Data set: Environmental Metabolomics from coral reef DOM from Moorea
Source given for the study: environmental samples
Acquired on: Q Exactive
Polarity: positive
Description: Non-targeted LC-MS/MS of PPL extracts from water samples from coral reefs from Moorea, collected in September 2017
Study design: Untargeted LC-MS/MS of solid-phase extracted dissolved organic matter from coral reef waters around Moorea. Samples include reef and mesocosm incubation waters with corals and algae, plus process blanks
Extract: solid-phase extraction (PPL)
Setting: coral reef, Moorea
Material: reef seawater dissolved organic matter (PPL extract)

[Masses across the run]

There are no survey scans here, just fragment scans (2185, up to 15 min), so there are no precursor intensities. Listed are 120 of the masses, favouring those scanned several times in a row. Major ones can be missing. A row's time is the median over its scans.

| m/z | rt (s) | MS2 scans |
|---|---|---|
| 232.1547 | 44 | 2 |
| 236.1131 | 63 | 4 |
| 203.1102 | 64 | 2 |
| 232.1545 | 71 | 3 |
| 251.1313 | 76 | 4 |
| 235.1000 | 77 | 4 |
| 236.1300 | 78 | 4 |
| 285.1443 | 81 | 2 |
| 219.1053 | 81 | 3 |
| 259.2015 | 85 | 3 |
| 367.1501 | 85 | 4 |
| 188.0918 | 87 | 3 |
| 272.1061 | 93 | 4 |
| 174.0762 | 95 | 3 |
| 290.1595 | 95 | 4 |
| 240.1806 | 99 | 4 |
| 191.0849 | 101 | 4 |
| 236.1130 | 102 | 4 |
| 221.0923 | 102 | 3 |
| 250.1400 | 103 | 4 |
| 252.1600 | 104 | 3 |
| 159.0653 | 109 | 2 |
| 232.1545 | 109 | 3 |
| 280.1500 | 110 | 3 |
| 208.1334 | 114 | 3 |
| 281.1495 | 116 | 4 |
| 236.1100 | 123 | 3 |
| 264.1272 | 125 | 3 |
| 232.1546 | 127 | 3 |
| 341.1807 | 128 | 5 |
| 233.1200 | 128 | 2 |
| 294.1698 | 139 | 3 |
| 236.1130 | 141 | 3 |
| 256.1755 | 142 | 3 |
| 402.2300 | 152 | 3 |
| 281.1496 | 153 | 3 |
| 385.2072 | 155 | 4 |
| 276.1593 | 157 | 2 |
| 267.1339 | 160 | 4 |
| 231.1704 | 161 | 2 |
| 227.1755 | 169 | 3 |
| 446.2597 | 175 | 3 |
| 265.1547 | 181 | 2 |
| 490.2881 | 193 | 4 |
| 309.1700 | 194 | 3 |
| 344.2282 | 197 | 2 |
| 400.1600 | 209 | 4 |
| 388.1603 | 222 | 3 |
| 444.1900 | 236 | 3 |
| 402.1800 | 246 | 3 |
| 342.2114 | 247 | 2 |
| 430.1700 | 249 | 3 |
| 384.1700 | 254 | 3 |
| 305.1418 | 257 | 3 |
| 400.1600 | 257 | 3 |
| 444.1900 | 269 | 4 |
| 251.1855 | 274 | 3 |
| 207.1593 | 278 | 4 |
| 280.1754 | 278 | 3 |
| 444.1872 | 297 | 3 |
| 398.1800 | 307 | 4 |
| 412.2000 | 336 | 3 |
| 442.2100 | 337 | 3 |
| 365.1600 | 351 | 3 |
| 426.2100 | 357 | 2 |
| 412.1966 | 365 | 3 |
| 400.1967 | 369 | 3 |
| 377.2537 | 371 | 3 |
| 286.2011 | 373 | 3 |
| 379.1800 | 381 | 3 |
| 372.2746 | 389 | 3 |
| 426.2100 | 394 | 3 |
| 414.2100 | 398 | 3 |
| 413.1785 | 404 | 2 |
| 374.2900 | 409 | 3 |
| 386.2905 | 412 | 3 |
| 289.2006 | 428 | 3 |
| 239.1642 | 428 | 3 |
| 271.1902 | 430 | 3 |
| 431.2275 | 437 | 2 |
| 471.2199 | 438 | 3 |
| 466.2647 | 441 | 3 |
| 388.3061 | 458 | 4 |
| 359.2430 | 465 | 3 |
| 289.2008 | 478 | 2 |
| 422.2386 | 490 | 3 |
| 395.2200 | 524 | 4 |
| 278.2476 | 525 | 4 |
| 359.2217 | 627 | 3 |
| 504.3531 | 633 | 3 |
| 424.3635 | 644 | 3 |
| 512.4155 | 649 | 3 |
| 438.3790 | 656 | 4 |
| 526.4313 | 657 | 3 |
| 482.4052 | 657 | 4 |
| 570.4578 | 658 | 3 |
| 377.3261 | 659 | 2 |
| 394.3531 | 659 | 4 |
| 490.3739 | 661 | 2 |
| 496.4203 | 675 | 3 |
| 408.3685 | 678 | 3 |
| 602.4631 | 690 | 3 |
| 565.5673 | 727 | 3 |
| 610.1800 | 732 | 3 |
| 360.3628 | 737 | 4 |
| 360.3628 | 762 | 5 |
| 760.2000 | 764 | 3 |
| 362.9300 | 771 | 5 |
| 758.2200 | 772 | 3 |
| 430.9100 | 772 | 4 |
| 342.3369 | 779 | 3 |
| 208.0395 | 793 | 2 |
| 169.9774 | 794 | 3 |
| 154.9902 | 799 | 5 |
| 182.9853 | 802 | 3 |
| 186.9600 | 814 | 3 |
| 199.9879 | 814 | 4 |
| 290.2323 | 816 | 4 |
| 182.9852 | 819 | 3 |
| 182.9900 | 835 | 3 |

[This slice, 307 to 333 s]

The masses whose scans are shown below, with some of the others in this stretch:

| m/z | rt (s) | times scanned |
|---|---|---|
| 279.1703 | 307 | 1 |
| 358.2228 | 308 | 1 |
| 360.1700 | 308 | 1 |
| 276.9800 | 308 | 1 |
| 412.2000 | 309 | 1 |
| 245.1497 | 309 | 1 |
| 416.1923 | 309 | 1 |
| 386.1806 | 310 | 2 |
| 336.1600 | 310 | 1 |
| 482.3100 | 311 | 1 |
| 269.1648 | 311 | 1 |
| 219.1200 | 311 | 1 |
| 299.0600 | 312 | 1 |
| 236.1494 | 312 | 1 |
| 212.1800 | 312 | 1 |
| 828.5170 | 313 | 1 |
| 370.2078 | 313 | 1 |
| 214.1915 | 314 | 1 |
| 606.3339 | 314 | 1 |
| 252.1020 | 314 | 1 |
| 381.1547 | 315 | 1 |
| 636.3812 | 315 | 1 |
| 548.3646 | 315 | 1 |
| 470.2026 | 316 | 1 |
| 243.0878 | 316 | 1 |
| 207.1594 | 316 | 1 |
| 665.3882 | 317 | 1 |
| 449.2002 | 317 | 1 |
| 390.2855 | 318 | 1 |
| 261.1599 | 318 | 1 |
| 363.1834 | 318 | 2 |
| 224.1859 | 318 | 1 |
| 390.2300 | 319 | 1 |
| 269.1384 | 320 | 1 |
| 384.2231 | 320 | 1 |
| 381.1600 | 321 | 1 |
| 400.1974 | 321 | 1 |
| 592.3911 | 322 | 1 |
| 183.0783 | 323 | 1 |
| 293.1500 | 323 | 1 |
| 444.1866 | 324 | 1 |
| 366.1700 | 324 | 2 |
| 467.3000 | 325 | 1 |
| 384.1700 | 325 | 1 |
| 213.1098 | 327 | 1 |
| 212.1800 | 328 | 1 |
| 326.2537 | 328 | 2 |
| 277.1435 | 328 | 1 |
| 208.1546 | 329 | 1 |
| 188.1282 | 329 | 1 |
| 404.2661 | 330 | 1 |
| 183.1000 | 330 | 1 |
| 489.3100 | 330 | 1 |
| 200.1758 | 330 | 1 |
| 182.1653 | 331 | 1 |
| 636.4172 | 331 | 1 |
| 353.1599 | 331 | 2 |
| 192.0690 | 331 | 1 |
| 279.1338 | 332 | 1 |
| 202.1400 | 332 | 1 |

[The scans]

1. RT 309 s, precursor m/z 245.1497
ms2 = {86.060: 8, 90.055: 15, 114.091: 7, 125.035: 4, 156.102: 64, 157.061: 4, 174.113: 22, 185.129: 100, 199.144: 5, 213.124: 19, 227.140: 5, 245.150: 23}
Likely formula C11H20N2O4 ([M+H]+, ion C11H21N2O4+). Confidence 0.98. Class: Carboxylic acids and derivatives.
Assigned peaks: 86.060: C4H8NO+; 90.055: C3H8NO2+; 114.091: C6H12NO+; 125.035: C5H5N2O2+; 156.102: C8H14NO2+; 157.061: C6H9N2O3+; 174.113: C8H16NO3+; 185.129: C9H17N2O2+; 199.144: C10H19N2O2+; 213.124: C10H17N2O3+; 227.140: C11H19N2O3+; 245.150: precursor

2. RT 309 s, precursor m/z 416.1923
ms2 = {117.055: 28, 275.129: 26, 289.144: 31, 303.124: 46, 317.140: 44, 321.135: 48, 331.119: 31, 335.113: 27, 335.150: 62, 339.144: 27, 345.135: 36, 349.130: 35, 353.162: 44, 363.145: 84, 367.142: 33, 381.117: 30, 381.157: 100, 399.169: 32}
Likely formula C19H26O9 ([M+NH4]+, ion C19H30NO9+).

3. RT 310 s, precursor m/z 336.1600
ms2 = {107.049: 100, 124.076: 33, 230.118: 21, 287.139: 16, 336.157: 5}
[M+H]+ of C21H21NO3; a weak lead is 2-[[bis[(2-hydroxyphenyl)methyl]amino]methyl]phenol, Oc1ccccc1CN(Cc1ccccc1O)Cc1ccccc1O or something close to it. Confidence 0.51.
Candidates for C21H21NO3 [M+H]+, with the chance of each: 2-[[bis[(2-hydroxyphenyl)methyl]amino]methyl]phenol, Oc1ccccc1CN(Cc1ccccc1O)Cc1ccccc1O 0.29; other 0.71
Assigned peaks: 107.049: C7H7O+; 124.076: C7H10NO+; 230.118: C14H16NO2+; 336.157: precursor

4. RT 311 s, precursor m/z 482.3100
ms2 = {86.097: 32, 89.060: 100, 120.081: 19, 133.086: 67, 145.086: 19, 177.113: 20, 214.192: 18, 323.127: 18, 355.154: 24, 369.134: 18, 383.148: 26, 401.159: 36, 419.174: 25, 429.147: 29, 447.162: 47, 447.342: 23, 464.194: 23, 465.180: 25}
By mass alone: 145.086 C7H13O3+, 133.086 C6H13O3+, 120.081 C8H10N+, 89.060 C4H9O2+, 86.097 C5H12N+. Often a marker: 133.086 (polyethylene glycol unit), 120.081 (phenylalanine immonium), 89.060 (polyethylene glycol unit); isomers are possible.

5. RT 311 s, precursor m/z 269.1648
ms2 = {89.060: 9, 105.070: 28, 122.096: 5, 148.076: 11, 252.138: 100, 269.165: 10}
[M+H]+ of C17H20N2O, probably 2-(2-aminoethyl)-N-(2-phenylethyl)benzamide, NCCc1ccccc1C(=O)NCCc1ccccc1. Confidence 0.73.
Candidates for C17H20N2O [M+H]+, with the chance of each: 2-(2-aminoethyl)-N-(2-phenylethyl)benzamide, NCCc1ccccc1C(=O)NCCc1ccccc1 0.73; other 0.27
Assigned peaks: 105.070: C8H9+ (*CCc1ccccc1); 122.096: C8H12N+; 148.076: C9H10NO+; 252.138: C17H18NO+; 269.165: precursor

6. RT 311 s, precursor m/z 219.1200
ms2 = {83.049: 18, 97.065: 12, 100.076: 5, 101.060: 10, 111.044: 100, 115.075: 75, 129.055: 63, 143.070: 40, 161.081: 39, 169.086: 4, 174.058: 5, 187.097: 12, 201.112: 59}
By mass alone: 161.081 C7H13O4+, 143.070 C7H11O3+, 100.076 C5H10NO+.

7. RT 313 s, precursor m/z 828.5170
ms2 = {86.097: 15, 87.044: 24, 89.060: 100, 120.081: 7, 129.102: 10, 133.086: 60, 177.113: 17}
[M+NH4]+ of C36H74O19; best candidate, uncertain: OCCOCCOCCOCCOCCOCCOCCOCCOCCOCCOCCOCCOCCOCCOCCOCCOCCOCCO. Confidence 0.68. Class: Organooxygen compounds.
Candidates for C36H74O19 [M+NH4]+, with the chance of each: OCCOCCOCCOCCOCCOCCOCCOCCOCCOCCOCCOCCOCCOCCOCCOCCOCCOCCO 0.68; other 0.32
Assigned peaks: 87.044: C4H7O2+; 89.060: C4H9O2+; 133.086: C6H13O3+; 177.113: C8H17O4+

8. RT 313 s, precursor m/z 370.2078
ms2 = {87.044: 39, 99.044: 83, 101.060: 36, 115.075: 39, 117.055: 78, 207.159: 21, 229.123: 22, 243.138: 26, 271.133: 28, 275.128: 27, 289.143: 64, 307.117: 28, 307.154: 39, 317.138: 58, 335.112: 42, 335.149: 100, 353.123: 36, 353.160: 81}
Likely formula C15H28O9 ([M+NH4]+, ion C15H32NO9+). Much of the strong signal is not assigned to this ion.

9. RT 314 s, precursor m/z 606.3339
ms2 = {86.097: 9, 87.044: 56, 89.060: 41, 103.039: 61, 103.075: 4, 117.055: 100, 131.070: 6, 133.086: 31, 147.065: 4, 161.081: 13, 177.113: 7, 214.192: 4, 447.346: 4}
[M+NH4]+ of C25H48O15; best candidate, uncertain: COC(=O)COCCOCCOCCOCCOCCOCCOCCOCCOCCOCCOCC(=O)O. Confidence 0.70. Class: Carboxylic acids and derivatives.
Candidates for C25H48O15 [M+NH4]+, with the chance of each: COC(=O)COCCOCCOCCOCCOCCOCCOCCOCCOCCOCCOCC(=O)O 0.70; other 0.30
Assigned peaks: 87.044: C4H7O2+; 89.060: C4H9O2+; 103.039: C4H7O3+; 103.075: C5H11O2+; 117.055: C5H9O3+; 131.070: C6H11O3+; 133.086: C6H13O3+; 147.065: C6H11O4+; 161.081: C7H13O4+; 177.113: C8H17O4+

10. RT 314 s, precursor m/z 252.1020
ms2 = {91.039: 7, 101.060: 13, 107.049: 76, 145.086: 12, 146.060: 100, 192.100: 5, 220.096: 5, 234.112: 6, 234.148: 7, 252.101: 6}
Likely formula C16H13NO2 ([M+H]+, ion C16H14NO2+). Confidence 0.74.
Candidates for C16H13NO2 [M+H]+, with the chance of each: 1-[(4-hydroxyphenyl)methyl]indole-3-carbaldehyde, O=Cc1cn(Cc2ccc(O)cc2)c2ccccc12 0.17; other 0.83
Assigned peaks: 107.049: C7H7O+; 146.060: C9H8NO+; 252.101: precursor

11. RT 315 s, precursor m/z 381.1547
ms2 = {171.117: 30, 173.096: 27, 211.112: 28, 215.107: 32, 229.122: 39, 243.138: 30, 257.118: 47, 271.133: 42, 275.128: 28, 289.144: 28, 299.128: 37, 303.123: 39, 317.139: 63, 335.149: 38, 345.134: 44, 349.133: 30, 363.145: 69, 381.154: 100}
Likely formula C19H24O8 ([M+H]+, ion C19H25O8+). Confidence 0.90.
Assigned peaks: 171.117: C13H15+; 173.096: C12H13O+; 211.112: C15H15O+; 215.107: C14H15O2+; 229.122: C15H17O2+; 243.138: C16H19O2+; 257.118: C16H17O3+; 271.133: C17H19O3+; 275.128: C16H19O4+; 289.144: C17H21O4+; 299.128: C18H19O4+; 303.123: C17H19O5+; 317.139: C18H21O5+; 335.149: C18H23O6+; 345.134: C19H21O6+; 363.145: C19H23O7+; 381.154: precursor

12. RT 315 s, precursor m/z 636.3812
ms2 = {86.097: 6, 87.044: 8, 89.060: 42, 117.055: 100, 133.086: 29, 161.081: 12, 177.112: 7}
[M+NH4]+ of C27H54O15, probably COC(=O)COCCOCCOCCOCCOCCOCCOCCOCCOCCOCCOCCOCCO. Confidence 0.73. Class: Carboxylic acids and derivatives.
Candidates for C27H54O15 [M+NH4]+, with the chance of each: COC(=O)COCCOCCOCCOCCOCCOCCOCCOCCOCCOCCOCCOCCO 0.73; O=C(O)CCOCCOCCOCCOCCOCCOCCOCCOCCOCCOCCOCCOCCO 0.06; other 0.21
Assigned peaks: 87.044: C4H7O2+; 89.060: C4H9O2+ (*CCOCCO); 117.055: C5H9O3+; 133.086: C6H13O3+ (*CCOCCOCCO); 161.081: C7H13O4+; 177.112: C8H17O4+ (*CCOCCOCCOCCO)

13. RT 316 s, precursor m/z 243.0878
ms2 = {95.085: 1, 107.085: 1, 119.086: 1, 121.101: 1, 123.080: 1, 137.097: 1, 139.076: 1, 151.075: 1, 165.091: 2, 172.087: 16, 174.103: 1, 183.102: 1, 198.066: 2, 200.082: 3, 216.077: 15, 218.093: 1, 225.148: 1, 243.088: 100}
Likely lumichrome, Cc1cc2nc3[nH]c(=O)[nH]c(=O)c3nc2cc1C or a close isomer (C12H10N4O2, [M+H]+). Confidence 0.89. Class: Pteridines and derivatives.
Assigned peaks: 119.086: C9H11+; 172.087: C10H10N3+; 198.066: C11H8N3O+; 200.082: C11H10N3O+; 216.077: C11H10N3O2+; 243.088: precursor

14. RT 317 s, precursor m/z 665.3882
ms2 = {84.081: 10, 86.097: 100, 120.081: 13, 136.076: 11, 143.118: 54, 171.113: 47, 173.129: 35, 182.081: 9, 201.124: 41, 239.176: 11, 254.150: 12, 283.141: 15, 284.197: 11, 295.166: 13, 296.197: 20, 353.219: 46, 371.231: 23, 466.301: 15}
By mass alone: 173.129 C8H17N2O2+, 171.113 C8H15N2O2+, 143.118 C7H15N2O+, 136.076 C8H10NO+, 120.081 C8H10N+, 86.097 C5H12N+, 84.081 C5H10N+. Often a marker: 86.097 (leucine or isoleucine immonium); isomers are possible.

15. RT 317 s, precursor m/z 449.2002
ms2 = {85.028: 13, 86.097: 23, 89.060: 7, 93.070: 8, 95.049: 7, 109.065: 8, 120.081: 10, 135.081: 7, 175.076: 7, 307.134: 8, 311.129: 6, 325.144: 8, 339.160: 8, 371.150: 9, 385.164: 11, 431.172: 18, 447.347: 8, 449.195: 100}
By mass alone: 135.081 C9H11O+, 120.081 C8H10N+, 109.065 C7H9O+, 95.049 C6H7O+, 93.070 C7H9+, 89.060 C4H9O2+, 86.097 C5H12N+, 85.028 C4H5O2+. Often a marker: 120.081 (phenylalanine immonium), 89.060 (polyethylene glycol unit), 86.097 (leucine or isoleucine immonium); isomers are possible.

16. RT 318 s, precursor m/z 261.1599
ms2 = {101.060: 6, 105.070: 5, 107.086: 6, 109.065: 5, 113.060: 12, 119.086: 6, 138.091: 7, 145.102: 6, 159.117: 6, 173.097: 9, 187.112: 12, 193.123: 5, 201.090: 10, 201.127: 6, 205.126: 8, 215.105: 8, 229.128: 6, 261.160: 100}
Tentative composition C15H21N2O2+. Confidence 0.58.
Assigned peaks: 101.060: C5H9O2+; 105.070: C8H9+; 107.086: C8H11+; 109.065: C7H9O+; 113.060: C6H9O2+; 119.086: C9H11+; 138.091: C8H12NO+; 145.102: C11H13+; 159.117: C12H15+; 173.097: C12H13O+; 187.112: C13H15O+; 193.123: C12H17O2+; 201.090: C13H13O2+; 201.127: C14H17O+; 261.160: precursor

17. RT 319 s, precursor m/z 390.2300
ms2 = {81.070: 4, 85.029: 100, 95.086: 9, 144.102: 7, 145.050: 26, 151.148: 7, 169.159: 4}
Tentative composition C22H32NO5+. Confidence 0.75.
Assigned peaks: 81.070: C6H9+; 85.029: C4H5O2+; 95.086: C7H11+; 144.102: C7H14NO2+; 145.050: C6H9O4+; 151.148: C11H19+; 169.159: C11H21O+

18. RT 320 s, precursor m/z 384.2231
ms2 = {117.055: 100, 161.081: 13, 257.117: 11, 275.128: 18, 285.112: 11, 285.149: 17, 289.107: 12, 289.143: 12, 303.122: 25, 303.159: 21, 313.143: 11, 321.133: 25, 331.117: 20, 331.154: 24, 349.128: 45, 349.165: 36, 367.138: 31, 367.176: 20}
Likely formula C16H30O9 ([M+NH4]+, ion C16H34NO9+). Much of the strong signal is not assigned to this ion.

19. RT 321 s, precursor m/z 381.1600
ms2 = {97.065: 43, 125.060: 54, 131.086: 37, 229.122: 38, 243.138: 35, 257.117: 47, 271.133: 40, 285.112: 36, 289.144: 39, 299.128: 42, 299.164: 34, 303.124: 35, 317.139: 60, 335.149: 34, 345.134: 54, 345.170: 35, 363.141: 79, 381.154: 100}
Reads as calcium adduct ion (CaC13H31N3O5S+). This scan alone may not settle the call. Confidence 0.72.

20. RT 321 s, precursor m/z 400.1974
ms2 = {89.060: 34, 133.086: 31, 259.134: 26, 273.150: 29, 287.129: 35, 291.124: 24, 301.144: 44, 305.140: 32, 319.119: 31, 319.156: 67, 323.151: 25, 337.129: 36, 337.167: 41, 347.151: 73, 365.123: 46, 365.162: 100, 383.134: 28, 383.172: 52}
Likely formula C19H26O8 ([M+NH4]+, ion C19H30NO8+).

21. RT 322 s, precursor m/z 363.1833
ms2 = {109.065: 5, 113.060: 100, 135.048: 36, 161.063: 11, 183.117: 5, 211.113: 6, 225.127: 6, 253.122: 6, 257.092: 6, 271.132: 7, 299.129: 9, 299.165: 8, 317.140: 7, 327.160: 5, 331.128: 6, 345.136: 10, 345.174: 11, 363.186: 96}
By mass alone: 113.060 C6H9O2+, 109.065 C7H9O+.

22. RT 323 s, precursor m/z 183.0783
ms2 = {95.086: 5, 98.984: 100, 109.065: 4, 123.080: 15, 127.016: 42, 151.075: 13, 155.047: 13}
Triethyl phosphate, CCOP(=O)(OCC)OCC; C6H15O4P, [M+H]+. No standard was run. Confidence 0.91. Class: Organic phosphoric acids and derivatives. This scan alone may not settle the call.
Candidates for C6H15O4P [M+H]+, with the chance of each: Triethyl phosphate, CCOP(=O)(OCC)OCC 0.91; other 0.09
Assigned peaks: 98.984: H4O4P+; 127.016: C2H8O4P+; 155.047: C4H12O4P+

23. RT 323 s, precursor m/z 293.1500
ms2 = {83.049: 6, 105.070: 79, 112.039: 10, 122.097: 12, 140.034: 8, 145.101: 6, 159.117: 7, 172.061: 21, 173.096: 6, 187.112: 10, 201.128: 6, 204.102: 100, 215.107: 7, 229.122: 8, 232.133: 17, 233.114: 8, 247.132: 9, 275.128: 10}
Likely formula C15H20N2O4 ([M+H]+, ion C15H21N2O4+). Confidence 0.84.
Candidates for C15H20N2O4 [M+H]+, with the chance of each: CC(NC(=O)CCC(=O)NCCc1ccccc1)C(=O)O 0.19; other 0.81
Assigned peaks: 83.049: C5H7O+; 105.070: C8H9+; 112.039: C5H6NO2+; 122.097: C8H12N+; 140.034: C6H6NO3+; 145.101: C11H13+; 159.117: C12H15+; 172.061: C7H10NO4+; 173.096: C12H13O+; 187.112: C13H15O+; 201.128: C14H17O+; 204.102: C12H14NO2+; 215.107: C14H15O2+; 232.133: C14H18NO2+

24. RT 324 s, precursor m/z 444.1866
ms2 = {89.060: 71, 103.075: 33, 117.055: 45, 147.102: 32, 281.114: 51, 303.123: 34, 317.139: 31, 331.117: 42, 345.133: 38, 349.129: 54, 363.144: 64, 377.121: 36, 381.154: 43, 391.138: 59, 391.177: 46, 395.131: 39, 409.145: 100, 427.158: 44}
Likely formula C20H26O10 ([M+NH4]+, ion C20H30NO10+). Confidence 0.93.
Assigned peaks: 89.060: C4H9O2+; 103.075: C5H11O2+; 117.055: C5H9O3+; 147.102: C7H15O3+; 303.123: C17H19O5+; 317.139: C18H21O5+; 331.117: C18H19O6+; 345.133: C19H21O6+; 349.129: C18H21O7+; 363.144: C19H23O7+; 381.154: C19H25O8+; 391.138: C20H23O8+

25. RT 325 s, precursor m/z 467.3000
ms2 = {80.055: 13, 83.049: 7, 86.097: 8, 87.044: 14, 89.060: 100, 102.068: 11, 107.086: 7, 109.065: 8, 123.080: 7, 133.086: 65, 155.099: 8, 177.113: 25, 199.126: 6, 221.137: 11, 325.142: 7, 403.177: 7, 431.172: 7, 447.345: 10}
Tentative composition C26H43O7+. This scan alone may not settle the call. Confidence 0.86.
Assigned peaks: 83.049: C5H7O+; 87.044: C4H7O2+; 107.086: C8H11+; 109.065: C7H9O+; 123.080: C8H11O+

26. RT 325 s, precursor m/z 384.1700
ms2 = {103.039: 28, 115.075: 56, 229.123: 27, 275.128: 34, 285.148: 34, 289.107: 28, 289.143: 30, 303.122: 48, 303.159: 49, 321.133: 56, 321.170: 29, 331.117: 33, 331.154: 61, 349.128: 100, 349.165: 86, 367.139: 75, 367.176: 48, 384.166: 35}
Reads as metal adduct ion. Confidence 0.78.

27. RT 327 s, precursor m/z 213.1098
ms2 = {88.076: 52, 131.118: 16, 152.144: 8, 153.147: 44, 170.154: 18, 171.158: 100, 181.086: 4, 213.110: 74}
By mass alone: 131.118 C6H15N2O+, 88.076 C4H10NO+.

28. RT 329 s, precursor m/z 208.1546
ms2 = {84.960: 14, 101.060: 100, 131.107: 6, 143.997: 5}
Likely formula C9H18O4 ([M+NH4]+, ion C9H22NO4+). Confidence 0.99.
Candidates for C9H18O4 [M+NH4]+, with the chance of each: 1-(1-methoxypropan-2-yloxy)propan-2-yl acetate, COCC(C)OCC(C)OC(C)=O 0.12; CCOCCOCC(C)OC(C)=O (in silico) 0.05; 2-(1-methoxypropan-2-yloxy)propyl acetate, COCC(C)OC(C)COC(C)=O 0.03; other 0.80
Assigned peaks: 101.060: C5H9O2+; 131.107: C7H15O2+

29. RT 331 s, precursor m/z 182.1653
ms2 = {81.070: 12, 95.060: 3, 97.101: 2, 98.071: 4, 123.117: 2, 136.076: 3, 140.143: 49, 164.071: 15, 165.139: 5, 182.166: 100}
Composition C10H20N3+; not identified further. Confidence 1.00.
Assigned peaks: 81.070: C6H9+; 95.060: C5H7N2+; 97.101: C7H13+; 98.071: C4H8N3+; 123.117: C9H15+; 140.143: C9H18N+; 165.139: C10H17N2+; 182.166: precursor

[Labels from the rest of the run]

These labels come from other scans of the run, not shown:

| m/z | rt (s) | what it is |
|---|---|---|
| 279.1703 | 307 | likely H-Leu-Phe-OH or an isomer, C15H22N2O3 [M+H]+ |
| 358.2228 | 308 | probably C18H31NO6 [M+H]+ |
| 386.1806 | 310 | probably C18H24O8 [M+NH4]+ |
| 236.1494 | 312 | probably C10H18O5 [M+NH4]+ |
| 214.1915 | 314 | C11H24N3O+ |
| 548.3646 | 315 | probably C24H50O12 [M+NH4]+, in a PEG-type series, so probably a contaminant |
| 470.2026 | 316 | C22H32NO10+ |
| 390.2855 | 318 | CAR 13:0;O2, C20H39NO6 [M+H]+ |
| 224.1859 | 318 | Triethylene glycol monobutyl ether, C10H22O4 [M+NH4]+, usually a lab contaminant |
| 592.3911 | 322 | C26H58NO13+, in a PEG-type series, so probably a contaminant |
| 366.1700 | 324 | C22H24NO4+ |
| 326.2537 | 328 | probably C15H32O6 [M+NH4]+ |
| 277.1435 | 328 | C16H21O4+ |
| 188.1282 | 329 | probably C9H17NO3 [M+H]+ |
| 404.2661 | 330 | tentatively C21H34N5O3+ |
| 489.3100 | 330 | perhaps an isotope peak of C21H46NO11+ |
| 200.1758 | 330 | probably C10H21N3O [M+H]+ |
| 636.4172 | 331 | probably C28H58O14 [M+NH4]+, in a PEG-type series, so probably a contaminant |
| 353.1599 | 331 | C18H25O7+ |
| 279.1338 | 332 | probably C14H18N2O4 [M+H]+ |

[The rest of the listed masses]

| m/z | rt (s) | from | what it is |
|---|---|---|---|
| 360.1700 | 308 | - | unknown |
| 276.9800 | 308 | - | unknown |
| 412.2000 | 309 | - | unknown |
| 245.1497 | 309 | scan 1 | probably C11H20N2O4 [M+H]+ |
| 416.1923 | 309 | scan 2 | probably C19H26O9 [M+NH4]+ |
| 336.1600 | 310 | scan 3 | tentatively 2-[[bis[(2-hydroxyphenyl)methyl]amino]methyl]phenol or an isomer, C21H21NO3 [M+H]+ |
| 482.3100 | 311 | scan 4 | unknown |
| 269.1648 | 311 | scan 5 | likely 2-(2-aminoethyl)-N-(2-phenylethyl)benzamide, C17H20N2O [M+H]+ |
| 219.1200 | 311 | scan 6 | unknown |
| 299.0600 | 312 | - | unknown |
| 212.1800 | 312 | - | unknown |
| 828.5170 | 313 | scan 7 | tentatively OCCOCCOCCOCCOCCOCCOCCOCCOCCOCCOCCOCCOCCOCCOCCOCCOCCOCCO, C36H74O19 [M+NH4]+, usually a lab contaminant |
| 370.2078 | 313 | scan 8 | probably C15H28O9 [M+NH4]+ (the spectrum may be mixed) |
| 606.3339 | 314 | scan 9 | tentatively COC(=O)COCCOCCOCCOCCOCCOCCOCCOCCOCCOCCOCC(=O)O, C25H48O15 [M+NH4]+, usually a lab contaminant |
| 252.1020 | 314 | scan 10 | probably C16H13NO2 [M+H]+ |
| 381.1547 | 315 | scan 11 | probably C19H24O8 [M+H]+ |
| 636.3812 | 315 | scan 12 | likely COC(=O)COCCOCCOCCOCCOCCOCCOCCOCCOCCOCCOCCOCCO, C27H54O15 [M+NH4]+, usually a lab contaminant |
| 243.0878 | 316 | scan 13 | likely lumichrome or an isomer, C12H10N4O2 [M+H]+ |
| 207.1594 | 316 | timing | probably [M+H]+ of the molecule that gives 224.1859 (Triethylene glycol monobutyl ether), usually a lab contaminant |
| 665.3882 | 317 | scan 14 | unknown |
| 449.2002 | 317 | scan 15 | unknown |
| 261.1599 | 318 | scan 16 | tentatively C15H21N2O2+ |
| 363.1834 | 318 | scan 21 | unknown |
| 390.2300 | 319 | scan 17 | tentatively C22H32NO5+ |
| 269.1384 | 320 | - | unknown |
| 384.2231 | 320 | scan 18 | probably C16H30O9 [M+NH4]+ (the spectrum may be mixed) |
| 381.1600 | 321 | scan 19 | probably a calcium adduct ion |
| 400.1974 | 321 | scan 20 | probably C19H26O8 [M+NH4]+ |
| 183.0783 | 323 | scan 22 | likely Triethyl phosphate, C6H15O4P [M+H]+, usually a lab contaminant |
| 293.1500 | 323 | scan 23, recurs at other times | probably C15H20N2O4 [M+H]+ (perhaps background, or a peak's tail) |
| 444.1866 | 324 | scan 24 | probably C20H26O10 [M+NH4]+ |
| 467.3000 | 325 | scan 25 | tentatively C26H43O7+ |
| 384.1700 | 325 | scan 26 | probably a metal adduct ion |
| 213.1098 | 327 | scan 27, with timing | probably [M+Na]+ of the molecule that gives 208.1546 (C9H18O4) |
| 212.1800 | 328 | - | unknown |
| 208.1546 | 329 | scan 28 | probably C9H18O4 [M+NH4]+ |
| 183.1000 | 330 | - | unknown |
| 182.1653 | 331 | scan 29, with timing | probably [M+H-H2O]+ of the molecule that gives 200.1758 (C10H21N3O) |
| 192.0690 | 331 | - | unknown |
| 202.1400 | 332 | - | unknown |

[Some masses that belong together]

- At 318 s, 2 masses probably come from one molecule, Triethylene glycol monobutyl ether (C10H22O4), usually a lab contaminant: 224.1859 [M+NH4]+ and 207.1594 [M+H]+.
- At 329 s, 2 masses probably come from one molecule, C9H18O4: 208.1546 [M+NH4]+ and 213.1098 [M+Na]+.
- At 330 s, 2 masses probably come from one molecule, C10H21N3O: 200.1758 [M+H]+ and 182.1653 [M+H-H2O]+.